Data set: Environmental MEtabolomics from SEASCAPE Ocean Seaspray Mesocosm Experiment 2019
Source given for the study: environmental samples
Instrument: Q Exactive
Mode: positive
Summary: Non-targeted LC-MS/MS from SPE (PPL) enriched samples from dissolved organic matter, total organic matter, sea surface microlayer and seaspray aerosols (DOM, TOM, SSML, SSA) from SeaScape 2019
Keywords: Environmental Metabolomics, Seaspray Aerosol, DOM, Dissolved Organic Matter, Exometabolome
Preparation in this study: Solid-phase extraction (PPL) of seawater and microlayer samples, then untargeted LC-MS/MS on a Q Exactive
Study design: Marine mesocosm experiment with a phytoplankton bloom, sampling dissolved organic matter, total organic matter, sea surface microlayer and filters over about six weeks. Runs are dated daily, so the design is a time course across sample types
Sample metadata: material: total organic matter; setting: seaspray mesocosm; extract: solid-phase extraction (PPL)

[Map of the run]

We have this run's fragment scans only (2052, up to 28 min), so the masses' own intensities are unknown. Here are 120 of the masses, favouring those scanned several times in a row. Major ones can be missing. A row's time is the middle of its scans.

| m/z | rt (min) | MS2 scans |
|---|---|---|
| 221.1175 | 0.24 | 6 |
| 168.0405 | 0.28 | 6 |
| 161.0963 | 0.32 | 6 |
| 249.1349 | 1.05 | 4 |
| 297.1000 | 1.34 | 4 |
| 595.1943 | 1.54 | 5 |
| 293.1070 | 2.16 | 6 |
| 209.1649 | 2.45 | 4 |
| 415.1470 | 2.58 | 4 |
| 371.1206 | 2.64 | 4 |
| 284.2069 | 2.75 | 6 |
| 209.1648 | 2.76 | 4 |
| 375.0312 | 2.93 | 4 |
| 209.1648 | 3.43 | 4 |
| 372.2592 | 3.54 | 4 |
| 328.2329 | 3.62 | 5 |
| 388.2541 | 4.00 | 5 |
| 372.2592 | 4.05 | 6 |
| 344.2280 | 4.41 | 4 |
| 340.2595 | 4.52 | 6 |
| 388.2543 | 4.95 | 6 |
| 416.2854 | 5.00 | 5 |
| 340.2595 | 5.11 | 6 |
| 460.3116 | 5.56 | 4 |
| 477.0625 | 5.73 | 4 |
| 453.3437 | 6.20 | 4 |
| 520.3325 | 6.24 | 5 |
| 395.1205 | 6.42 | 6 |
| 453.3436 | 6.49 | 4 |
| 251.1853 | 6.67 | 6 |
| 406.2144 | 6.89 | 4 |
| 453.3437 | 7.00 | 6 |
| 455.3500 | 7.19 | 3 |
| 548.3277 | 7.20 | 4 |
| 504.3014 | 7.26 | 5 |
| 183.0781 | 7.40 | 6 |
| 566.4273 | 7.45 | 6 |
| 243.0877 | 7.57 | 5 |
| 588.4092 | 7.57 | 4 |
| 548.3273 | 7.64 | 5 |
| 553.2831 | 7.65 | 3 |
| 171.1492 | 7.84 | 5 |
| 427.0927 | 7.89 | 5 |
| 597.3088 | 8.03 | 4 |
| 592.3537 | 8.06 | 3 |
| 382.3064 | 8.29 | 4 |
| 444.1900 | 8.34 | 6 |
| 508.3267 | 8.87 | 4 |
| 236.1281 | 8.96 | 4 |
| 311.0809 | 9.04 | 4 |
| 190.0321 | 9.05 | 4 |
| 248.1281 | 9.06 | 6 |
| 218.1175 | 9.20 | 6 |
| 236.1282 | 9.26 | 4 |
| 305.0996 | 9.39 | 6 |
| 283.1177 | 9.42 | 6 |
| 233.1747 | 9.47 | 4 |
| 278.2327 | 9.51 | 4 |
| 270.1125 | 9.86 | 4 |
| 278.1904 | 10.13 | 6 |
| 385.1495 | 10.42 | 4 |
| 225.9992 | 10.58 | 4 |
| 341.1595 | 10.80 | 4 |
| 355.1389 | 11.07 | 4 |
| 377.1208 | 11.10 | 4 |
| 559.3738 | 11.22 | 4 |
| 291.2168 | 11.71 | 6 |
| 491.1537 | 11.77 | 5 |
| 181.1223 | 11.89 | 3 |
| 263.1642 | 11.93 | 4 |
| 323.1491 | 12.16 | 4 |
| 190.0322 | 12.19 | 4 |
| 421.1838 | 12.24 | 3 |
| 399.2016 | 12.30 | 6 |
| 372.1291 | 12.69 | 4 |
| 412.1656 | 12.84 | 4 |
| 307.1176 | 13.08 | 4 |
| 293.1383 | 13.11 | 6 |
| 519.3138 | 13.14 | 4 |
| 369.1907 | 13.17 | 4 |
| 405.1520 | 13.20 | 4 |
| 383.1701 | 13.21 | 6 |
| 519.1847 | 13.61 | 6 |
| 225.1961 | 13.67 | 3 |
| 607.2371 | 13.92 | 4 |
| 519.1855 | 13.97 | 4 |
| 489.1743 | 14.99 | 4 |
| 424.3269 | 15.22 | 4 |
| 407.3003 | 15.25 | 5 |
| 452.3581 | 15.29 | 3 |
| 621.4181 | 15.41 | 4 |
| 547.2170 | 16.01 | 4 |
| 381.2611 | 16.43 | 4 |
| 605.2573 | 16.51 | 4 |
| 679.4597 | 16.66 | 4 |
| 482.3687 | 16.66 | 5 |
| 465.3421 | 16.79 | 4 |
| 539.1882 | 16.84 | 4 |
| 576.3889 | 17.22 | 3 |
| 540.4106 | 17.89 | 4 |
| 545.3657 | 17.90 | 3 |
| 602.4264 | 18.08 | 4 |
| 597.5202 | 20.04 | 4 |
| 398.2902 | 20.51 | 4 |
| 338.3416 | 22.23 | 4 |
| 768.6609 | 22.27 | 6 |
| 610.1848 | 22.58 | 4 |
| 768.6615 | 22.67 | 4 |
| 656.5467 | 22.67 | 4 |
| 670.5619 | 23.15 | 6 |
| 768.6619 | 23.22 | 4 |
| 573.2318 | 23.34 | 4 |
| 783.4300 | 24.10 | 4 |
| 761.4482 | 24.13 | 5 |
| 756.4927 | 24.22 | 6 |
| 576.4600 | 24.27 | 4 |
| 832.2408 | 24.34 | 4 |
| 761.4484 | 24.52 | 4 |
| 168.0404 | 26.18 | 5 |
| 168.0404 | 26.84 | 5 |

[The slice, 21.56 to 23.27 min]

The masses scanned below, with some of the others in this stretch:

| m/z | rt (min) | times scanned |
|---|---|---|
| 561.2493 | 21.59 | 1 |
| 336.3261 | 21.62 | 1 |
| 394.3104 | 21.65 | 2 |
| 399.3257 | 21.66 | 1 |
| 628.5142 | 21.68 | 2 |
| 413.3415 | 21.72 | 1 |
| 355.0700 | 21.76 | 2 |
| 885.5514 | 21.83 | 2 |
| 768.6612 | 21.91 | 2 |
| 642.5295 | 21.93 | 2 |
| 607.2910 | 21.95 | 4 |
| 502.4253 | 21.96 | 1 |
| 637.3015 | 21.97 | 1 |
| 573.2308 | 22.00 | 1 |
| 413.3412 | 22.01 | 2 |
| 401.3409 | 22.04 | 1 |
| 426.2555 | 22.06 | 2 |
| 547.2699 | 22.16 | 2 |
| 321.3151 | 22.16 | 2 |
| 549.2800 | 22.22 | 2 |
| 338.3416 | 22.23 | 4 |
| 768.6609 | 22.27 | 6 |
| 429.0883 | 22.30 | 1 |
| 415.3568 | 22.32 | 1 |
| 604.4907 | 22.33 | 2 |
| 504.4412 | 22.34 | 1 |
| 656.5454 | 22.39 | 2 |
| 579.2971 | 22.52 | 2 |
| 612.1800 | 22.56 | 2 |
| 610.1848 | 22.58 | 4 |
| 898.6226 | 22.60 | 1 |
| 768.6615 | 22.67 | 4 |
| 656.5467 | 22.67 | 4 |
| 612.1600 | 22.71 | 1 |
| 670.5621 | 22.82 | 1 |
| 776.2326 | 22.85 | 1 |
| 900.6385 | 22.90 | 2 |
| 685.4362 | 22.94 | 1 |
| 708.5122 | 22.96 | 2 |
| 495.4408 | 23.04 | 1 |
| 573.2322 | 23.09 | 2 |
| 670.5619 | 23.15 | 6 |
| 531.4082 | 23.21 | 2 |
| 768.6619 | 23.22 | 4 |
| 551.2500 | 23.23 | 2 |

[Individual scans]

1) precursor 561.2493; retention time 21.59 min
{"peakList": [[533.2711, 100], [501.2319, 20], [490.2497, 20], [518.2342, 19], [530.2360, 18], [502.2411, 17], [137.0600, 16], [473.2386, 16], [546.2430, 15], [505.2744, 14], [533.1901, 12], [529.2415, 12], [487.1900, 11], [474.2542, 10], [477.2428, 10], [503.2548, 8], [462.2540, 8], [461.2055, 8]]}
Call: Fragments with one fitting formula: 137.0600 C8H9O2+.

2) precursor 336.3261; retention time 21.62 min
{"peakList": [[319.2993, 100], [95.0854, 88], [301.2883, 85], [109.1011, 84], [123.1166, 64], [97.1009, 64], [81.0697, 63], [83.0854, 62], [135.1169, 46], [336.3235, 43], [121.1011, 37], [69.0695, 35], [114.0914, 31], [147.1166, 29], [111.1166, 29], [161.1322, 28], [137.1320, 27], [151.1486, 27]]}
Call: Ion C22H42NO+, likely [M+H]+ of C22H41NO; structure open. (p = 0.93).
Assigned peaks:
  69.0695 C5H9+
  81.0697 C6H9+
  83.0854 C6H11+
  95.0854 C7H11+
  97.1009 C7H13+
  109.1011 C8H13+
  111.1166 C8H15+
  114.0914 C6H12NO+
  121.1011 C9H13+
  123.1166 C9H15+
  135.1169 C10H15+
  137.1320 C10H17+ loss of C12H25NO
  147.1166 C11H15+
  151.1486 C11H19+ loss of C11H23NO
  161.1322 C12H17+
  301.2883 C22H37+ loss of H2O + NH3
  319.2993 C22H39O+ loss of NH3
  336.3235 C22H42NO+ precursor

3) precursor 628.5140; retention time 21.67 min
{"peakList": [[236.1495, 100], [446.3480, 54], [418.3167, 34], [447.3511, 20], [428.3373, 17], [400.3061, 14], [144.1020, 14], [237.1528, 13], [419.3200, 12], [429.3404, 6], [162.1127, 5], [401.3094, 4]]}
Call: Level 3: DGTS 26:0 | C36H69NO7 | [M+H]+.
Assigned peaks:
  144.1020 C7H14NO2+
  162.1127 C7H16NO3+
  236.1495 C10H22NO5+
  400.3061 C22H42NO5+
  418.3167 C22H44NO6+
  428.3373 C24H46NO5+
  446.3480 C24H48NO6+ loss of C12H22O

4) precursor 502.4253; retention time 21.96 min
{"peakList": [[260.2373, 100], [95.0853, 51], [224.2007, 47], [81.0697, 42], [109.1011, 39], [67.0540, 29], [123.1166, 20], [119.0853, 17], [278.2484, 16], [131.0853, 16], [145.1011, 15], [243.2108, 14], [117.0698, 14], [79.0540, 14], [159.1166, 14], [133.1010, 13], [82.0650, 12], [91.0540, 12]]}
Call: Ion formula probably C32H56NO3+. (p = 0.81).
Assigned peaks:
  67.0540 C5H7+
  79.0540 C6H7+
  81.0697 C6H9+
  82.0650 C5H8N+
  91.0540 C7H7+
  95.0853 C7H11+
  109.1011 C8H13+
  117.0698 C9H9+
  119.0853 C9H11+
  123.1166 C9H15+
  131.0853 C10H11+
  133.1010 C10H13+
  145.1011 C11H13+
  159.1166 C12H15+
  224.2007 C14H26NO+
  243.2108 C18H27+
  260.2373 C18H30N+
  278.2484 C18H32NO+

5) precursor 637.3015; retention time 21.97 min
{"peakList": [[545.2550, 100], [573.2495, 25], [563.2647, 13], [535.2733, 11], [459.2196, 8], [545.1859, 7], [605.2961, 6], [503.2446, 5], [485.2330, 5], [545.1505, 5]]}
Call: Ion C37H41N4O6+, likely [M+H]+ of C37H40N4O6; structure open. (p = 0.91). Class: Tetrapyrroles and derivatives. This scan alone may not settle the call.
Assigned peaks:
  503.2446 C32H31N4O2+ loss of C5H10O4
  545.2550 C34H33N4O3+ loss of C3H8O3
  563.2647 C34H35N4O4+ loss of C3H6O2
  573.2495 C35H33N4O4+
Possible structures for C37H40N4O6 [M+H]+ (probability):
  0.07 C=Cc1c(C)c2cc3nc(c(CC(=O)OC)c4[nH]c(cc5nc(cc1[nH]2)C(C)=C5CC)c(C)c4C(=O)OC)C(CCC(=O)OC)=C3C (in silico)
  0.03 C=Cc1cc2cc3[nH]c(cc4nc(cc5nc(cc1[nH]2)C(C)=C5CCC(=O)OC)C(CCC(=O)OC)=C4C)c(C)c3CCC(=O)OC
  0.90 something else

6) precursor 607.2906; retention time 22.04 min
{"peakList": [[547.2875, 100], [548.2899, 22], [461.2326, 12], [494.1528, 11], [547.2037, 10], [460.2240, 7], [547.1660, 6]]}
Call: Ion formula probably C36H39N4O5+. This scan alone may not settle the call.

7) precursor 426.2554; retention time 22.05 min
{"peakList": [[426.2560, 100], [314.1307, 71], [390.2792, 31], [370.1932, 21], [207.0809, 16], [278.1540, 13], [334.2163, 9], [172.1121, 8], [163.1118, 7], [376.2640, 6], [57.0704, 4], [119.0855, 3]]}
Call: Precursor loses HCl to 390.2792, C4H8 to 370.1932. Fragments with one fitting formula: 172.1121 C12H14N+, 163.1118 C11H15O+. Candidate ion formulas, none certain: C27H37ClNO+ 0.36.

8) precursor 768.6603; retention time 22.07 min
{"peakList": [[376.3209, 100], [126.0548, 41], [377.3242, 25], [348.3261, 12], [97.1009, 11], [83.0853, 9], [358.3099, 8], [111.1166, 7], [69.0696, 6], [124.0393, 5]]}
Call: Ion formula probably C48H86N3O4+. (p = 0.57).
Assigned peaks:
  69.0696 C5H9+
  83.0853 C6H11+
  97.1009 C7H13+
  111.1166 C8H15+
  124.0393 C6H6NO2+
  126.0548 C6H8NO2+
  348.3261 C23H42NO+
  358.3099 C24H40NO+
  376.3209 C24H42NO2+

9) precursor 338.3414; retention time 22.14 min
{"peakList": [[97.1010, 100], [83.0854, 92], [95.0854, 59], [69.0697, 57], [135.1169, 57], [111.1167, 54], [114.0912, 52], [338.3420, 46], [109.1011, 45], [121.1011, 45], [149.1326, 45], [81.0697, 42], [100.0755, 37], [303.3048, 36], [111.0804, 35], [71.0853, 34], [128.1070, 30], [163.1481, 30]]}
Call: Ion C22H44NO+, likely [M+H]+ of C22H43NO; structure open. (p = 0.96). Class: Fatty Acyls.
Assigned peaks:
  69.0697 C5H9+
  71.0853 C5H11+
  81.0697 C6H9+
  83.0854 C6H11+
  95.0854 C7H11+
  97.1010 C7H13+
  100.0755 C5H10NO+
  109.1011 C8H13+
  111.0804 C7H11O+
  111.1167 C8H15+
  114.0912 C6H12NO+
  121.1011 C9H13+
  128.1070 C7H14NO+
  135.1169 C10H15+
  149.1326 C11H17+
  163.1481 C12H19+
  303.3048 C22H39+ loss of H2O + NH3
  338.3420 C22H44NO+ precursor

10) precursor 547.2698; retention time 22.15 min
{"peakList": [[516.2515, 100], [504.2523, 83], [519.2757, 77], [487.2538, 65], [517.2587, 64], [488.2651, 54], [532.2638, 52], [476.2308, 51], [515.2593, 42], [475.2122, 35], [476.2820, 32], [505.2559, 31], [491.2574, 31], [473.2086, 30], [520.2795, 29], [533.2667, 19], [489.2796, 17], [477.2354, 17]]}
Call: Precursor loses CO to 519.2757, CH2O to 517.2587.

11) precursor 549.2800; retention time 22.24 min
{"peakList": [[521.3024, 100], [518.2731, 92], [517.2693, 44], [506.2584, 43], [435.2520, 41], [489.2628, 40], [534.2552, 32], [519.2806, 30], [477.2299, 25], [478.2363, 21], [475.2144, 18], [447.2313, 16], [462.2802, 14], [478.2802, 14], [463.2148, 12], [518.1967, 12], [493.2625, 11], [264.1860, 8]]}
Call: Unassigned.

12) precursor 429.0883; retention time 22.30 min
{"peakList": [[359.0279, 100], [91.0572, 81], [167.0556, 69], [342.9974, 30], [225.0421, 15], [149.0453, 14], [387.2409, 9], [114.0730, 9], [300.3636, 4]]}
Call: Reads as siloxane background ion. (p = 0.95)

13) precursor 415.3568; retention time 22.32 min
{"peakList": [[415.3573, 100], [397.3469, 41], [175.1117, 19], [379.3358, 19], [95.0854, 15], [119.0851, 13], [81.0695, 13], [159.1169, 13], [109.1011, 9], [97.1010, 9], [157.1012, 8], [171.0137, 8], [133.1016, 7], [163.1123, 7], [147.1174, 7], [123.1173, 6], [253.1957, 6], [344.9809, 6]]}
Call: Ion C28H47O2+, likely [M+H]+ of C28H46O2; structure open. (p = 0.82). Class: Steroids and steroid derivatives.
Assigned peaks:
  81.0695 C6H9+
  95.0854 C7H11+
  97.1010 C7H13+
  109.1011 C8H13+
  119.0851 C9H11+
  123.1173 C9H15+
  133.1016 C10H13+
  147.1174 C11H15+
  157.1012 C12H13+
  159.1169 C12H15+
  163.1123 C11H15O+
  175.1117 C12H15O+
  379.3358 C28H43+ loss of 2 H2O
  397.3469 C28H45O+ loss of H2O
  415.3573 C28H47O2+ precursor
Possible structures for C28H46O2 [M+H]+ (probability):
  0.12 7-Ketocampesterol, CC(C)C(C)CCC(C)C1CCC2C3C(=O)C=C4CC(O)CCC4(C)C3CCC12C
  0.10 CC(C)C(C)CCC(C)C1CCC2C3C(C=O)=C4CC(O)CCC4(C)C3CCC12C
  0.04 5a-Campestan-3,6-dion, CC(C)C(C)CCC(C)C1CCC2C3CC(=O)C4CC(=O)CCC4(C)C3CCC12C
  0.04 CCC(CCCC1CCC2C3C(=O)C=C4CC(O)CCC4(C)C3CCC12C)C(C)C
  0.03 CC(CCCC(C)(C)C)C1CCC2C3C(=O)C=C4CC(O)CCC4(C)C3CCC12C
  0.67 something else

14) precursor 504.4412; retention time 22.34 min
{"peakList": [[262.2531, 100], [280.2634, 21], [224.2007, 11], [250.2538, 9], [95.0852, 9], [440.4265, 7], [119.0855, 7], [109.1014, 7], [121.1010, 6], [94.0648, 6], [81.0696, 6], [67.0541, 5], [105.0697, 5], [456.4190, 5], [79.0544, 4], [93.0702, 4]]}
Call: A weak lead: Cer 32:4;O2, C32H57NO3, [M+H]+. (p = 0.51).
Assigned peaks:
  67.0541 C5H7+
  79.0544 C6H7+
  81.0696 C6H9+
  93.0702 C7H9+
  94.0648 C6H8N+
  95.0852 C7H11+
  105.0697 C8H9+
  109.1014 C8H13+
  119.0855 C9H11+
  121.1010 C9H13+
  224.2007 C14H26NO+
  250.2538 C17H32N+
  262.2531 C18H32N+
  280.2634 C18H34NO+
  456.4190 C31H54NO+ loss of CH4O2

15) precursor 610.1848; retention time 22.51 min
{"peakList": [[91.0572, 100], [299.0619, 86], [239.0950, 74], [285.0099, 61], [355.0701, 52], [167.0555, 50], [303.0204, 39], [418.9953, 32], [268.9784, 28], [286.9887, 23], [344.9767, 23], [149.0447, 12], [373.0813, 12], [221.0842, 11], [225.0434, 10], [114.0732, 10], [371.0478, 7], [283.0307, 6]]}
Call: Reads as siloxane background ion. (p = 0.95)

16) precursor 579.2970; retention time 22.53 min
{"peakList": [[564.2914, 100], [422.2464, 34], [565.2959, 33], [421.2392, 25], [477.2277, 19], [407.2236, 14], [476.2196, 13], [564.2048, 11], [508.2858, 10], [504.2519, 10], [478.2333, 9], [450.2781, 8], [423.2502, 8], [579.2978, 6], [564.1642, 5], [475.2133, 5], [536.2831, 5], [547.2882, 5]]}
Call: The ion is C35H39N4O4+. This scan alone may not settle the call.

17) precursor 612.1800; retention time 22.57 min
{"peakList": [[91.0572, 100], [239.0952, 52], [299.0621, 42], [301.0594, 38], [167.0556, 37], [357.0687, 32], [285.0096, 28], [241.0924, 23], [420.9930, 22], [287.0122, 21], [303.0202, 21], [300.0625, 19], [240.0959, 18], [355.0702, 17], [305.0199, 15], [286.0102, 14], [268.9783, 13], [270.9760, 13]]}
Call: Reads as siloxane background ion. This scan alone may not settle the call. (p = 0.93)

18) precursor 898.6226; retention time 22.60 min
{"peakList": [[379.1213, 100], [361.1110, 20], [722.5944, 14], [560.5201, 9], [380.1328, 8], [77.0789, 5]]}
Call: A weak lead: Hex2Cer 35:1;O2, C47H89NO13, [M+Na]+. (p = 0.63).
Assigned peaks:
  361.1110 C13H22NaO10+
  379.1213 C13H24NaO11+
  380.1328 C18H22NO8+
  722.5944 C43H80NO7+ loss of C4H9NaO6

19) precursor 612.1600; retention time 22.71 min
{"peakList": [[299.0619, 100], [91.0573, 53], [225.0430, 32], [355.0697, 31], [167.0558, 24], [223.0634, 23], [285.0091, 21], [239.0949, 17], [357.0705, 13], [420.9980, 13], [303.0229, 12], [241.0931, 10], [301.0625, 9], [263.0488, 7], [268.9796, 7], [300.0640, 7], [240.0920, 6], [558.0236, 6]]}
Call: Reads as siloxane background ion. (p = 0.95)

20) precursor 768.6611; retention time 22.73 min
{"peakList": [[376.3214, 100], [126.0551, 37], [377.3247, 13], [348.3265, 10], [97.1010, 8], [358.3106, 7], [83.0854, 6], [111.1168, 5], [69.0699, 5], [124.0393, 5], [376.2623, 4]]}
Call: Ion formula probably C48H86N3O4+. (p = 0.57).
Assigned peaks:
  69.0699 C5H9+
  83.0854 C6H11+
  97.1010 C7H13+
  111.1168 C8H15+
  124.0393 C6H6NO2+
  126.0551 C6H8NO2+
  348.3265 C23H42NO+
  358.3106 C24H40NO+
  376.3214 C24H42NO2+

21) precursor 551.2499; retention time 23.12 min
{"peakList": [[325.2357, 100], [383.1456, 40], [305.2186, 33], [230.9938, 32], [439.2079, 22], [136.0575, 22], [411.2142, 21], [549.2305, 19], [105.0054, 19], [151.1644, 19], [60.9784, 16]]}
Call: Ion formula probably C23H44NaO11S+. This scan alone may not settle the call.

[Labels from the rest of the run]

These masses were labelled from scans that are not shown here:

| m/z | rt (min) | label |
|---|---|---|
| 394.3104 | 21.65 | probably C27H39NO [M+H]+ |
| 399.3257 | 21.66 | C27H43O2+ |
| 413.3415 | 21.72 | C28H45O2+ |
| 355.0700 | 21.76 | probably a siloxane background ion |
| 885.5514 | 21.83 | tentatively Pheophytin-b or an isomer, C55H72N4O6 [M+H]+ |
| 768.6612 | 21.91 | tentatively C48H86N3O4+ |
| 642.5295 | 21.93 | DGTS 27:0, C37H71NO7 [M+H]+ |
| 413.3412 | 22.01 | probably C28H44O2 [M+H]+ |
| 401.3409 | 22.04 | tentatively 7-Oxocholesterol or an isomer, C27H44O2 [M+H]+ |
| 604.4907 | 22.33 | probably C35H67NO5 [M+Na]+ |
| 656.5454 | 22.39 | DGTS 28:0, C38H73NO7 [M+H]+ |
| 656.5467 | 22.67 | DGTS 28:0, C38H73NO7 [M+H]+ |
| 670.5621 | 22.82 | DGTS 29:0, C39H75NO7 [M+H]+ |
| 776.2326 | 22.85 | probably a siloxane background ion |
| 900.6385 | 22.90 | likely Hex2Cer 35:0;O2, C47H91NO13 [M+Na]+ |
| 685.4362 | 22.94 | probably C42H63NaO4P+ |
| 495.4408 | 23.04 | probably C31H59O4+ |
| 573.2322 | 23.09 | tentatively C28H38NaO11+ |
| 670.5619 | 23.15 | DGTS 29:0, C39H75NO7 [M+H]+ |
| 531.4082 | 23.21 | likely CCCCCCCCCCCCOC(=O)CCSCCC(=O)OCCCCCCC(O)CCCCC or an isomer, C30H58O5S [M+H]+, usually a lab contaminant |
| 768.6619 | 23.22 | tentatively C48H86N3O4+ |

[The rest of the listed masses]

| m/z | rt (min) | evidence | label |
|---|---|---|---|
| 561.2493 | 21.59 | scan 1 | unassigned |
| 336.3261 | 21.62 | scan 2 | probably C22H41NO [M+H]+ |
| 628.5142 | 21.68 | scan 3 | DGTS 26:0, C36H69NO7 [M+H]+ |
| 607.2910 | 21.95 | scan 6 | tentatively C36H39N4O5+ |
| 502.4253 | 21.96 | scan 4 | tentatively C32H56NO3+ |
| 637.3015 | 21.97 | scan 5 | probably C37H40N4O6 [M+H]+ |
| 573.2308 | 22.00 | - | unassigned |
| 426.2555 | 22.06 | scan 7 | unassigned |
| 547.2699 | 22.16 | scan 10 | unassigned |
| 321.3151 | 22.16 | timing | probably [M+H-NH3]+ of the molecule that gives 338.3416 (C22H43NO) |
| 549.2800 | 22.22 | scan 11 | unassigned |
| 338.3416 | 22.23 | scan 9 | probably C22H43NO [M+H]+ |
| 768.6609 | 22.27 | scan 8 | tentatively C48H86N3O4+ |
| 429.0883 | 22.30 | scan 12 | probably a siloxane background ion |
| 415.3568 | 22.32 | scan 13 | probably C28H46O2 [M+H]+ |
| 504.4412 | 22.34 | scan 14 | tentatively Cer 32:4;O2, C32H57NO3 [M+H]+ |
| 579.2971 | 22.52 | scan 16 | probably C35H39N4O4+ |
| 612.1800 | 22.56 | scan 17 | probably a siloxane background ion |
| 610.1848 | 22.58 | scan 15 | probably a siloxane background ion |
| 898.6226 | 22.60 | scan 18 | tentatively Hex2Cer 35:1;O2, C47H89NO13 [M+Na]+ |
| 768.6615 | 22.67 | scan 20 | tentatively C48H86N3O4+ |
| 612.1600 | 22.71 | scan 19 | probably a siloxane background ion |
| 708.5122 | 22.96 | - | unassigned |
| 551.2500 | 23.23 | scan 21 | tentatively C23H44NaO11S+ |

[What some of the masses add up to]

- At 22.23 min, 2 masses probably come from one molecule, C22H43NO: 338.3416 [M+H]+ and 321.3151 [M+H-NH3]+.